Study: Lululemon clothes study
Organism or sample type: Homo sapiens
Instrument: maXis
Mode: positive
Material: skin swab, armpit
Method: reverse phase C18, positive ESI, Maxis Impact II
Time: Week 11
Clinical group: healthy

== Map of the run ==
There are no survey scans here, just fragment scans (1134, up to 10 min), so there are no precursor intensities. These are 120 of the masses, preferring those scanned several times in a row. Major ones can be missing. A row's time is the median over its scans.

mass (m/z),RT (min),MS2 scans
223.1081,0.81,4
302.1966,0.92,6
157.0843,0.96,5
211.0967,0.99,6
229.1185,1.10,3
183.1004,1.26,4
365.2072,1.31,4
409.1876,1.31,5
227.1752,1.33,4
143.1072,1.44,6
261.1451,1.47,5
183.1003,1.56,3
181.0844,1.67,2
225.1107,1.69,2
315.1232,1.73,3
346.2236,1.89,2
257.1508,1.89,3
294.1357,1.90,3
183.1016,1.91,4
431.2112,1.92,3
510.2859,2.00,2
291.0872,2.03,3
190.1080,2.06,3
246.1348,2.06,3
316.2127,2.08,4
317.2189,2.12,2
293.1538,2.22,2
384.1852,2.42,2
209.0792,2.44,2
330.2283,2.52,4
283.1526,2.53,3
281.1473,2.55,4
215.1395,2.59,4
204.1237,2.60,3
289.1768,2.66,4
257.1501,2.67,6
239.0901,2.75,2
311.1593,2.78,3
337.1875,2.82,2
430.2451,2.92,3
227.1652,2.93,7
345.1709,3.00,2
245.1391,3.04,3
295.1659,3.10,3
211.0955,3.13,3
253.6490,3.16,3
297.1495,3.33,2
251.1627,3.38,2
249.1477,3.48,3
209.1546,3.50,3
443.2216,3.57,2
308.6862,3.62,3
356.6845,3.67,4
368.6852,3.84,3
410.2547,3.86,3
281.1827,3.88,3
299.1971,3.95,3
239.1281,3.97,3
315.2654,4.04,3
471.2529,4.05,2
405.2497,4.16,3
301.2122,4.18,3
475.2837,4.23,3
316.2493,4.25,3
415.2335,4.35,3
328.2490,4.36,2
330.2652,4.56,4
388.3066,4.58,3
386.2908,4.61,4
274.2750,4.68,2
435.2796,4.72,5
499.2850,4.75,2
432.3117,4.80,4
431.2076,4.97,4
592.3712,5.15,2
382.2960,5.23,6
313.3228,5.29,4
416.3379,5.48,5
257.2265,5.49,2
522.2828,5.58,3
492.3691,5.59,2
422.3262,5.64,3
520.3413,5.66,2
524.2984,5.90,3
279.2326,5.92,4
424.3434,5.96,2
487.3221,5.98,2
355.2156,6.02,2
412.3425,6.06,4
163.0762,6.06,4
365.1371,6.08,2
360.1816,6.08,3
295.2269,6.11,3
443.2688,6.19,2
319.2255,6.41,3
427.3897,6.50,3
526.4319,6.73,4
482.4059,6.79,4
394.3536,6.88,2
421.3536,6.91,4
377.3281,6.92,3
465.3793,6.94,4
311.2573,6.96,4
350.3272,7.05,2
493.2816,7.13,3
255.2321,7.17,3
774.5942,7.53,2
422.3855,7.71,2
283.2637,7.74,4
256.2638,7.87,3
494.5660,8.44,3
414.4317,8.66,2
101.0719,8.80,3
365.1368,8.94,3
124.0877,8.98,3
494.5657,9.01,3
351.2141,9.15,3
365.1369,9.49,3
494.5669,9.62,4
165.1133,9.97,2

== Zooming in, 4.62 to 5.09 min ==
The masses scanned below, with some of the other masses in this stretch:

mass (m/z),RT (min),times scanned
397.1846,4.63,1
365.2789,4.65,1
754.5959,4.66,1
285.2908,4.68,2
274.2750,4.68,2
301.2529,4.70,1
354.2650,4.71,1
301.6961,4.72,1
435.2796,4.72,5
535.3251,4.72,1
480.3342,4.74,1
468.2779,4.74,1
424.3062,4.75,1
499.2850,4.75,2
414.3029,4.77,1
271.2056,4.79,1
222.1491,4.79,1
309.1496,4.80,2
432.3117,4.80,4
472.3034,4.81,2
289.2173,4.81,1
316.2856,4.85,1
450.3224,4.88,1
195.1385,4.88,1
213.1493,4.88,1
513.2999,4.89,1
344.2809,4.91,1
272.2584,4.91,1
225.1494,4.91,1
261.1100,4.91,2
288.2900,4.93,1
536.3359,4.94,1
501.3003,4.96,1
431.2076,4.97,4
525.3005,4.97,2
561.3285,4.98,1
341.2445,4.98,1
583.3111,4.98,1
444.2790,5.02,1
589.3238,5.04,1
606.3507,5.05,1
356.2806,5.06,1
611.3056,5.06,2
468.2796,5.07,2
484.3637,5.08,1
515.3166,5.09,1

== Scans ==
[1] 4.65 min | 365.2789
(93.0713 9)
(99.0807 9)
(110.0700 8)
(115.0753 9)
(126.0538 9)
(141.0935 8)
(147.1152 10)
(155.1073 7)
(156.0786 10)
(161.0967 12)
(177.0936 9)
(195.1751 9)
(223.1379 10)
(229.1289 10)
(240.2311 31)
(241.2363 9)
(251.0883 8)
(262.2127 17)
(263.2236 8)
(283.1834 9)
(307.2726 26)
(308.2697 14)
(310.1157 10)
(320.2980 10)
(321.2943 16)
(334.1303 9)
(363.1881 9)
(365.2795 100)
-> [M+Na]+ of C19H38N2O3; a weak lead is Lauramidopropyl betaine, CCCCCCCCCCCC(=O)NCCC[N+](C)(C)CC(=O)[O-] or something close to it. This scan alone may not settle the call. Estimated probability 0.68.
Assigned peaks: 365.2795 C19H38N2NaO3+ (precursor); 262.2127 C15H29NNaO+ loss of C4H9NO2; 240.2311 C15H30NO+ loss of C4H8NNaO2; 195.1751 C13H23O+ loss of C6H15N2NaO2; 161.0967 C11H13O+; 155.1073 C9H15O2+; 115.0753 C6H11O2+; 99.0807 C6H11O+; 93.0713 C7H9+

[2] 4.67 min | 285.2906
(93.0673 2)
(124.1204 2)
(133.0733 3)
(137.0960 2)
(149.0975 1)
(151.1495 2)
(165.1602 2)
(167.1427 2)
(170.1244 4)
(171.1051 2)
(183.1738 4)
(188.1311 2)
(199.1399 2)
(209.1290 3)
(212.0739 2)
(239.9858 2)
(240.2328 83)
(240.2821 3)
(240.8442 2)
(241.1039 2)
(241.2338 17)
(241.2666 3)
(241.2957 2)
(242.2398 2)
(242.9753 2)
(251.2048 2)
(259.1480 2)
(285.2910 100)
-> Tentative composition C17H37N2O+. Estimated probability 0.52.
Ranked candidates for C17H36N2O [M+H]+: N-[3-(Dimethylamino)propyl]dodecanamide, CCCCCCCCCCCC(=O)NCCCN(C)C 11%; N-[2-(dimethylamino)ethyl]tridecanamide, CCCCCCCCCCCCC(=O)NCCN(C)C 8%; something else 81%
Assigned peaks: 285.2910 C17H37N2O+ (precursor); 240.2328 C15H30NO+ loss of C2H7N; 183.1738 C12H23O+ loss of C5H14N2

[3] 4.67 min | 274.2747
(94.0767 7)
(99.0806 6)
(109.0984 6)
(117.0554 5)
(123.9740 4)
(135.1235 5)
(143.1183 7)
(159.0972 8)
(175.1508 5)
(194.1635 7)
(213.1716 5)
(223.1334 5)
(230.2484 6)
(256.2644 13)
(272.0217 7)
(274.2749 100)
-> Tentative composition C16H36NO2+. This scan alone may not settle the call.

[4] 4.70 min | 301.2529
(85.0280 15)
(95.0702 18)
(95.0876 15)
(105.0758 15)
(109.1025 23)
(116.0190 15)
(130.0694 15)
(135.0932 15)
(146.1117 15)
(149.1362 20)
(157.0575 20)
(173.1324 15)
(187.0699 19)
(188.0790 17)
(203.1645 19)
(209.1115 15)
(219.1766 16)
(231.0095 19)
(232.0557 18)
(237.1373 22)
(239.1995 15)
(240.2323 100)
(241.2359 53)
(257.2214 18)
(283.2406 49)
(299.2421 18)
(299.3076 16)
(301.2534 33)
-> Tentative composition C21H33O+. Much of the strong signal is not assigned to this ion.

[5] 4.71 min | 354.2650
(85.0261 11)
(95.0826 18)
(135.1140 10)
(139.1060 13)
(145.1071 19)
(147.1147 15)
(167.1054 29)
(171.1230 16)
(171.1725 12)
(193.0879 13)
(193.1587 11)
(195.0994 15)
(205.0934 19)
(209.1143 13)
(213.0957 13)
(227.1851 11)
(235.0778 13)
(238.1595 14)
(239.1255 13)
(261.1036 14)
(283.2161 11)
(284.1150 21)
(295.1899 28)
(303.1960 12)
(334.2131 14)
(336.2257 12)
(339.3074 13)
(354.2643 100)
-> Tentative composition C20H36NO4+.

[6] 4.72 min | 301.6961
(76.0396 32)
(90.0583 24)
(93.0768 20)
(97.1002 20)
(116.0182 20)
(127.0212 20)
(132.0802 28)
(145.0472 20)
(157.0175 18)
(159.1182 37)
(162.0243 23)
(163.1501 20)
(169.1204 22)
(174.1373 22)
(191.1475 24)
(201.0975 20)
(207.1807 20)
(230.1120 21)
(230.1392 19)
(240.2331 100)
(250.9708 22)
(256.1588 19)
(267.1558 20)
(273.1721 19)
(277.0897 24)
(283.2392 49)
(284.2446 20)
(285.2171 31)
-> Low-mass fragments fit 97.1002 C7H13+, 76.0396 C2H6NO2+.

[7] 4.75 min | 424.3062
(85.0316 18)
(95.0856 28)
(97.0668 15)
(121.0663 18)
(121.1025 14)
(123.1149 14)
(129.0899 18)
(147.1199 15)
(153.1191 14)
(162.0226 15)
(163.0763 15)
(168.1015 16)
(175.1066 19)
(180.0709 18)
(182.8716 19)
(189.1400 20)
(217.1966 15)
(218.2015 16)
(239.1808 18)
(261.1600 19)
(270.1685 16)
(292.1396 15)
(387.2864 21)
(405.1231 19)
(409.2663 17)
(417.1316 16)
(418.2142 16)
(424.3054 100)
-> Tentative composition C24H42NO5+.

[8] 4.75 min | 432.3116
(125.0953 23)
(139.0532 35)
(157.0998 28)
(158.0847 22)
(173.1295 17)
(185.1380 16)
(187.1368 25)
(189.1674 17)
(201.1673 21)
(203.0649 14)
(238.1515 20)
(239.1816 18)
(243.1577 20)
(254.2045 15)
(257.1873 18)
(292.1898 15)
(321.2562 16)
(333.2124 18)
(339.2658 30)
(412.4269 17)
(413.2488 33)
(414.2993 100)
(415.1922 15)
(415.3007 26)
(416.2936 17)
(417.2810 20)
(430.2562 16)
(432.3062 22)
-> Tentative composition C26H42NO4+. Estimated probability 0.80.
Assigned peaks: 432.3062 C26H42NO4+ (precursor); 414.2993 C26H40NO3+ loss of H2O; 339.2658 C24H35O+ loss of C2H7NO3; 321.2562 C24H33+; 292.1898 C17H26NO3+ loss of C9H16O; 257.1873 C18H25O+ loss of C8H17NO3; 243.1577 C13H23O4+ loss of C13H19N; 239.1816 C18H23+ loss of C8H19NO4; 157.0998 C12H13+; 139.0532 C11H7+; 125.0953 C8H13O+

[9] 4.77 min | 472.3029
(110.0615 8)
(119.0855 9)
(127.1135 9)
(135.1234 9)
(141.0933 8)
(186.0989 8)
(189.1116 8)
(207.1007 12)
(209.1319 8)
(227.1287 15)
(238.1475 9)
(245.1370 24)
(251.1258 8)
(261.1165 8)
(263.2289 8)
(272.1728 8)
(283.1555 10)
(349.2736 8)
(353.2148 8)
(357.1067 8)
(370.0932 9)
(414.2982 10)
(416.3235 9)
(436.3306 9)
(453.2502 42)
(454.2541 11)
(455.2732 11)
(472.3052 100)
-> Tentative composition C26H43NNaO5+. This scan alone may not settle the call. Estimated probability 0.81.
Ranked candidates for C26H43NO5 [M+Na]+: glycodeoxycholic acid, CC(CCC(=O)NCC(=O)O)C1CCC2C3CCC4CC(O)CCC4(C)C3CC(O)C12C 17%; Glycohyodeoxycholic acid, CC(CCC(=O)NCC(=O)O)C1CCC2C3CC(O)C4CC(O)CCC4(C)C3CCC12C 7%; something else 76%
Assigned peaks: 472.3052 C26H43NNaO5+ (precursor); 455.2732 C26H40NaO5+ loss of NH3; 353.2148 C23H29O3+; 283.1555 C15H23O5+ loss of C11H20NNa; 227.1287 C12H19O4+; 189.1116 C9H17O4+; 127.1135 C8H15O+; 119.0855 C9H11+; 110.0615 C6H8NO+

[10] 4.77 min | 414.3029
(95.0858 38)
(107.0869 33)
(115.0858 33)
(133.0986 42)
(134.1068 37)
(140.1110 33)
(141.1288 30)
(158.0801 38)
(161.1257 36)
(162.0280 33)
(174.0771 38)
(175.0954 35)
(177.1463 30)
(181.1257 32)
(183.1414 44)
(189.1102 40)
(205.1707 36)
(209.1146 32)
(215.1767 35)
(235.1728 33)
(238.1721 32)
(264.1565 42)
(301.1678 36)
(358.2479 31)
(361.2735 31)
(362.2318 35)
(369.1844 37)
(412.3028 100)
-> Tentative composition C26H40NO3+. Possibly formed in the source. Much of the strong signal is not assigned to this ion.

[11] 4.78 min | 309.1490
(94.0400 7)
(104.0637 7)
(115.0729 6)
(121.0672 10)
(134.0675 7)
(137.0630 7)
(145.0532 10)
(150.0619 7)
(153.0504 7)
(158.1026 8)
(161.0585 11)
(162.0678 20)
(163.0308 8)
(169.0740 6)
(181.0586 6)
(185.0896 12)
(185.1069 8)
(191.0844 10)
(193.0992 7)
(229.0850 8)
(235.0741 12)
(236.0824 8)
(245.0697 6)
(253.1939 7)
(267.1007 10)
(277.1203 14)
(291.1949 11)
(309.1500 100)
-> Tentative composition C20H21O3+.

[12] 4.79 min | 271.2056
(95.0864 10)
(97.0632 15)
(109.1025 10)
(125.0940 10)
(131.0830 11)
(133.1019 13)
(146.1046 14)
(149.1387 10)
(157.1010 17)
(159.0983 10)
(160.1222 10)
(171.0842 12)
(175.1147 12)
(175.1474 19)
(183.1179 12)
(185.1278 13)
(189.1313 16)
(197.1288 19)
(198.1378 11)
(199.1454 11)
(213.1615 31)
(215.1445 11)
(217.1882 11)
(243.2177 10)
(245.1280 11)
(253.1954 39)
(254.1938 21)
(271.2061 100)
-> Composition C19H27O+; not identified further.

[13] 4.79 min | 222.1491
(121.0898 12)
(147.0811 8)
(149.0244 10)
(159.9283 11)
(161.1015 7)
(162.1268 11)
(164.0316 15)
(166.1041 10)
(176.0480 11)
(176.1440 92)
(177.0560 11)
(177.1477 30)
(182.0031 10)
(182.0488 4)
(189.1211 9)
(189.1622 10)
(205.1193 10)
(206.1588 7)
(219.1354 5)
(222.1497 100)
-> Tentative composition C13H20NO2+.

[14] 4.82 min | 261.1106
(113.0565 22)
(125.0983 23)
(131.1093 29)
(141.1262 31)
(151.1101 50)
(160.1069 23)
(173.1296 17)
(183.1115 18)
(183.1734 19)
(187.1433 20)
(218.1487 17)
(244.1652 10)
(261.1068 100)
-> Tentative composition C13H18NaO4+. Another ion of the same compound would help confirm this.

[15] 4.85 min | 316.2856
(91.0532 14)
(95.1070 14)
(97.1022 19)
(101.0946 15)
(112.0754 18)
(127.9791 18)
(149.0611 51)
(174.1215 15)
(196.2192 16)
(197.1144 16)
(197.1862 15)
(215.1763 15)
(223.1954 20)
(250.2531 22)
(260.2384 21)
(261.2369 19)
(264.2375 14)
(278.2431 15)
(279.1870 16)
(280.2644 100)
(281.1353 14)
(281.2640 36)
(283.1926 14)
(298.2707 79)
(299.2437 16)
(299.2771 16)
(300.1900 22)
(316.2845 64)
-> Tentative composition C18H38NO3+.

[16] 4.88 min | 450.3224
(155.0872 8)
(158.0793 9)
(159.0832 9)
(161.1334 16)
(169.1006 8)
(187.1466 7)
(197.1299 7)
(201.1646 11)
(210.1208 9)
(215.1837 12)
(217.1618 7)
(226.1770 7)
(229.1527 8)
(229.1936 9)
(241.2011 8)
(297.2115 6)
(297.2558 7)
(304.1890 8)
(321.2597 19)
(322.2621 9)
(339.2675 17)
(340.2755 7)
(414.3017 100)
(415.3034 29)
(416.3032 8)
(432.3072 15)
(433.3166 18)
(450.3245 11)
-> Likely formula C26H43NO5 ([M+H]+, ion C26H44NO5+). Estimated probability 0.90. Class: Steroids and steroid derivatives.
Assigned peaks: 450.3245 C26H44NO5+ (precursor); 432.3072 C26H42NO4+ loss of H2O; 414.3017 C26H40NO3+ loss of 2 H2O; 339.2675 C24H35O+; 321.2597 C24H33+; 304.1890 C18H26NO3+ loss of C8H18O2; 297.2558 C22H33+ loss of C4H11NO5; 229.1936 C17H25+; 201.1646 C15H21+; 187.1466 C14H19+; 169.1006 C13H13+; 161.1334 C12H17+; 155.0872 C12H11+

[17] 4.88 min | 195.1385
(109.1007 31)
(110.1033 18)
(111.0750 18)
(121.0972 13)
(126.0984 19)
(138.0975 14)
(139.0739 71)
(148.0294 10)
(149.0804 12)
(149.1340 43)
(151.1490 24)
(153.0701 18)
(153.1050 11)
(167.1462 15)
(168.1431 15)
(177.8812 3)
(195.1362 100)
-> Tentative composition C12H19O2+. Estimated probability 0.88.
Ranked candidates for C12H18O2 [M+H]+: CC(C)=CC1=C(C(=O)O)CCCC1C 5%; 4,4,7,7-tetramethyl-5,6-dihydro-3H-1-benzofuran-2-one, CC1(C)CCC(C)(C)C2=C1CC(=O)O2 4%; 4,7,7-trimethyl-5,6,8,8a-tetrahydro-3H-chromen-2-one, CC1=C2CCC(C)(C)CC2OC(=O)C1 4%; something else 87%
Assigned peaks: 195.1362 C12H19O2+ (precursor); 151.1490 C11H19+ loss of CO2; 149.1340 C11H17+ loss of CH2O2; 139.0739 C8H11O2+ loss of C4H8; 109.1007 C8H13+ loss of C4H6O2

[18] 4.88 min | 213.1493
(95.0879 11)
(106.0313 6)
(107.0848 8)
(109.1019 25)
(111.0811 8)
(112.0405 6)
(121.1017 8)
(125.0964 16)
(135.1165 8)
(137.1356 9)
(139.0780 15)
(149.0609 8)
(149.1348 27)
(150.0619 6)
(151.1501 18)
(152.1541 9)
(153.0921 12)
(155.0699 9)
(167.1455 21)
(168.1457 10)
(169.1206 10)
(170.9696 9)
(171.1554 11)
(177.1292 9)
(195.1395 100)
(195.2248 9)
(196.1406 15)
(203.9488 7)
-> Likely formula C12H20O3 ([M+H]+, ion C12H21O3+). This scan alone may not settle the call. Estimated probability 0.83.
Assigned peaks: 195.1395 C12H19O2+ loss of H2O; 177.1292 C12H17O+ loss of 2 H2O; 169.1206 C10H17O2+ loss of C2H4O; 155.0699 C8H11O3+ loss of C4H10; 153.0921 C9H13O2+ loss of C3H8O; 151.1501 C11H19+ loss of CH2O3; 135.1165 C10H15+ loss of C2H6O3; 125.0964 C8H13O+ loss of C4H8O2; 121.1017 C9H13+ loss of C3H8O3; 111.0811 C7H11O+ loss of C5H10O2; 109.1019 C8H13+ loss of C4H8O3; 107.0848 C8H11+ loss of C4H10O3

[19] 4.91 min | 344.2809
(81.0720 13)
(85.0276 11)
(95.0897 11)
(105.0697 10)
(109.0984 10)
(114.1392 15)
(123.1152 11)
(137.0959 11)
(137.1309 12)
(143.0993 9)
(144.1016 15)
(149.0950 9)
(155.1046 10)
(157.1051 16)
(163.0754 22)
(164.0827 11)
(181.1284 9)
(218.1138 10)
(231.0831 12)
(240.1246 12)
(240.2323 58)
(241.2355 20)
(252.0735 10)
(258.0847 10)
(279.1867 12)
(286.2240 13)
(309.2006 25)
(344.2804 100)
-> Tentative composition C19H38NO4+. This scan alone may not settle the call.

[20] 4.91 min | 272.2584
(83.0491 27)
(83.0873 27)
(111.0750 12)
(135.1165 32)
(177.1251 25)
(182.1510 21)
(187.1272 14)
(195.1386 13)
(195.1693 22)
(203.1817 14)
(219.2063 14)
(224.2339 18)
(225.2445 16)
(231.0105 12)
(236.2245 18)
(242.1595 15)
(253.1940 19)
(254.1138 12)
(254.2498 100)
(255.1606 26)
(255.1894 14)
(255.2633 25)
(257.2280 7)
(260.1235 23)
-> Composition C16H34NO2+; not identified further. Much of the strong signal is not assigned to this ion.

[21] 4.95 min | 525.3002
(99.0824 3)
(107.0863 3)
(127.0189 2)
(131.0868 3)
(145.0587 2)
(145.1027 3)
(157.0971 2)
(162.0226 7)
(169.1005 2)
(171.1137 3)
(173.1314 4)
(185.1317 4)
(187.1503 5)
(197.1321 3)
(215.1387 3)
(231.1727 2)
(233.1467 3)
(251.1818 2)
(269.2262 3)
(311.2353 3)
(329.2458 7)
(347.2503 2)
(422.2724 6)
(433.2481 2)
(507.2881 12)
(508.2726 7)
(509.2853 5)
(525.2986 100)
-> Precursor loses NH3 to 508.2726, H2O to 507.2881. Low-mass fragments fit 107.0863 C8H11+, 99.0824 C6H11O+. Ranked ion formulas (unconfirmed): C27H45N2O6S+ 0.49.

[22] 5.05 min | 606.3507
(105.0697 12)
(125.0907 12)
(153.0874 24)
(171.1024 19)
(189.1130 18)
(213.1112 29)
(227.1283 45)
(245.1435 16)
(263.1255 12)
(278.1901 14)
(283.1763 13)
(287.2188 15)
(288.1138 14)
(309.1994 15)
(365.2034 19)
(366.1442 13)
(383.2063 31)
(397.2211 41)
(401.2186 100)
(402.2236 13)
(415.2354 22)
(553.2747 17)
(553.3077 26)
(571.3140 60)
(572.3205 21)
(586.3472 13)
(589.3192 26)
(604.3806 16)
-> Composition C29H52NO12+; not identified further. Estimated probability 0.98.
Assigned peaks: 589.3192 C29H49O12+ loss of NH3; 571.3140 C29H47O11+ loss of H2O + NH3; 415.2354 C21H35O8+ loss of C8H17NO4; 401.2186 C20H33O8+; 397.2211 C21H33O7+; 383.2063 C20H31O7+; 287.2188 C16H31O4+; 283.1763 C12H27O7+; 278.1901 C20H24N+; 263.1255 C15H19O4+; 227.1283 C12H19O4+; 213.1112 C11H17O4+; 189.1130 C9H17O4+; 171.1024 C9H15O3+; 105.0697 C8H9+

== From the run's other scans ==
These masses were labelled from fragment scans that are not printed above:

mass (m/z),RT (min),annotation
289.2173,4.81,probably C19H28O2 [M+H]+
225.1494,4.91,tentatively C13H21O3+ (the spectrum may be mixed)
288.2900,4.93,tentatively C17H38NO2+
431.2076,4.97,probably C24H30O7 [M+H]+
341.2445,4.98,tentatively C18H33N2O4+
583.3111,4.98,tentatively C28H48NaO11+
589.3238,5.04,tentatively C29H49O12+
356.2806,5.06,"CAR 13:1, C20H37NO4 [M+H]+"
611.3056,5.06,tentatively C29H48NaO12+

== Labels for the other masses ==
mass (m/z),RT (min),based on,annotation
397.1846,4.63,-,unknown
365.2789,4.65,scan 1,"tentatively Lauramidopropyl betaine or an isomer, C19H38N2O3 [M+Na]+, usually a lab contaminant"
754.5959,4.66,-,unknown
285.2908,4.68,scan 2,tentatively C17H37N2O+
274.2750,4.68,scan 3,tentatively C16H36NO2+
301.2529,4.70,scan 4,tentatively C21H33O+ (the spectrum may be mixed)
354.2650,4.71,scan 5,tentatively C20H36NO4+
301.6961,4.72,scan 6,unknown
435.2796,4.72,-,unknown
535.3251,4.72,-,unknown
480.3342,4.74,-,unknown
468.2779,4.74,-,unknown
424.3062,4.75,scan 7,tentatively C24H42NO5+
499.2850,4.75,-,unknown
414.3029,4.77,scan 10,tentatively C26H40NO3+ (the spectrum may be mixed)
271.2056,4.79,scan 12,probably C19H27O+
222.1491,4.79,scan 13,tentatively C13H20NO2+
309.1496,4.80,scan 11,tentatively C20H21O3+
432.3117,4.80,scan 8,tentatively C26H42NO4+
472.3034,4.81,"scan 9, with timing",probably [M+Na]+ of the molecule that gives 450.3224 (C26H43NO5)
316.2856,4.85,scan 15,tentatively C18H38NO3+
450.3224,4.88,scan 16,probably C26H43NO5 [M+H]+
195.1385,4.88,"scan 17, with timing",probably [M+H-H2O]+ of the molecule that gives 213.1493 (C12H20O3)
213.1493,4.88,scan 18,probably C12H20O3 [M+H]+
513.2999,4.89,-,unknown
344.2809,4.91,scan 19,tentatively C19H38NO4+
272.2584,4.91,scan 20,probably C16H34NO2+ (the spectrum may be mixed)
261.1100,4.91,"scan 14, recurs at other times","tentatively C13H18NaO4+ (perhaps background, or a peak's tail)"
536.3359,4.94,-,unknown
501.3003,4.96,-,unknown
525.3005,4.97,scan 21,unknown
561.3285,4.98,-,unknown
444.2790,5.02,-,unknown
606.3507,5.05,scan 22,C29H52NO12+
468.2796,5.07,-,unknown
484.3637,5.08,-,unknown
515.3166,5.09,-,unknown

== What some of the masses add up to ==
- At 4.88 min, 2 masses probably come from one molecule, C26H43NO5: 450.3224 [M+H]+ and 472.3034 [M+Na]+.
- At 4.88 min, 2 masses probably come from one molecule, C12H20O3: 213.1493 [M+H]+ and 195.1385 [M+H-H2O]+.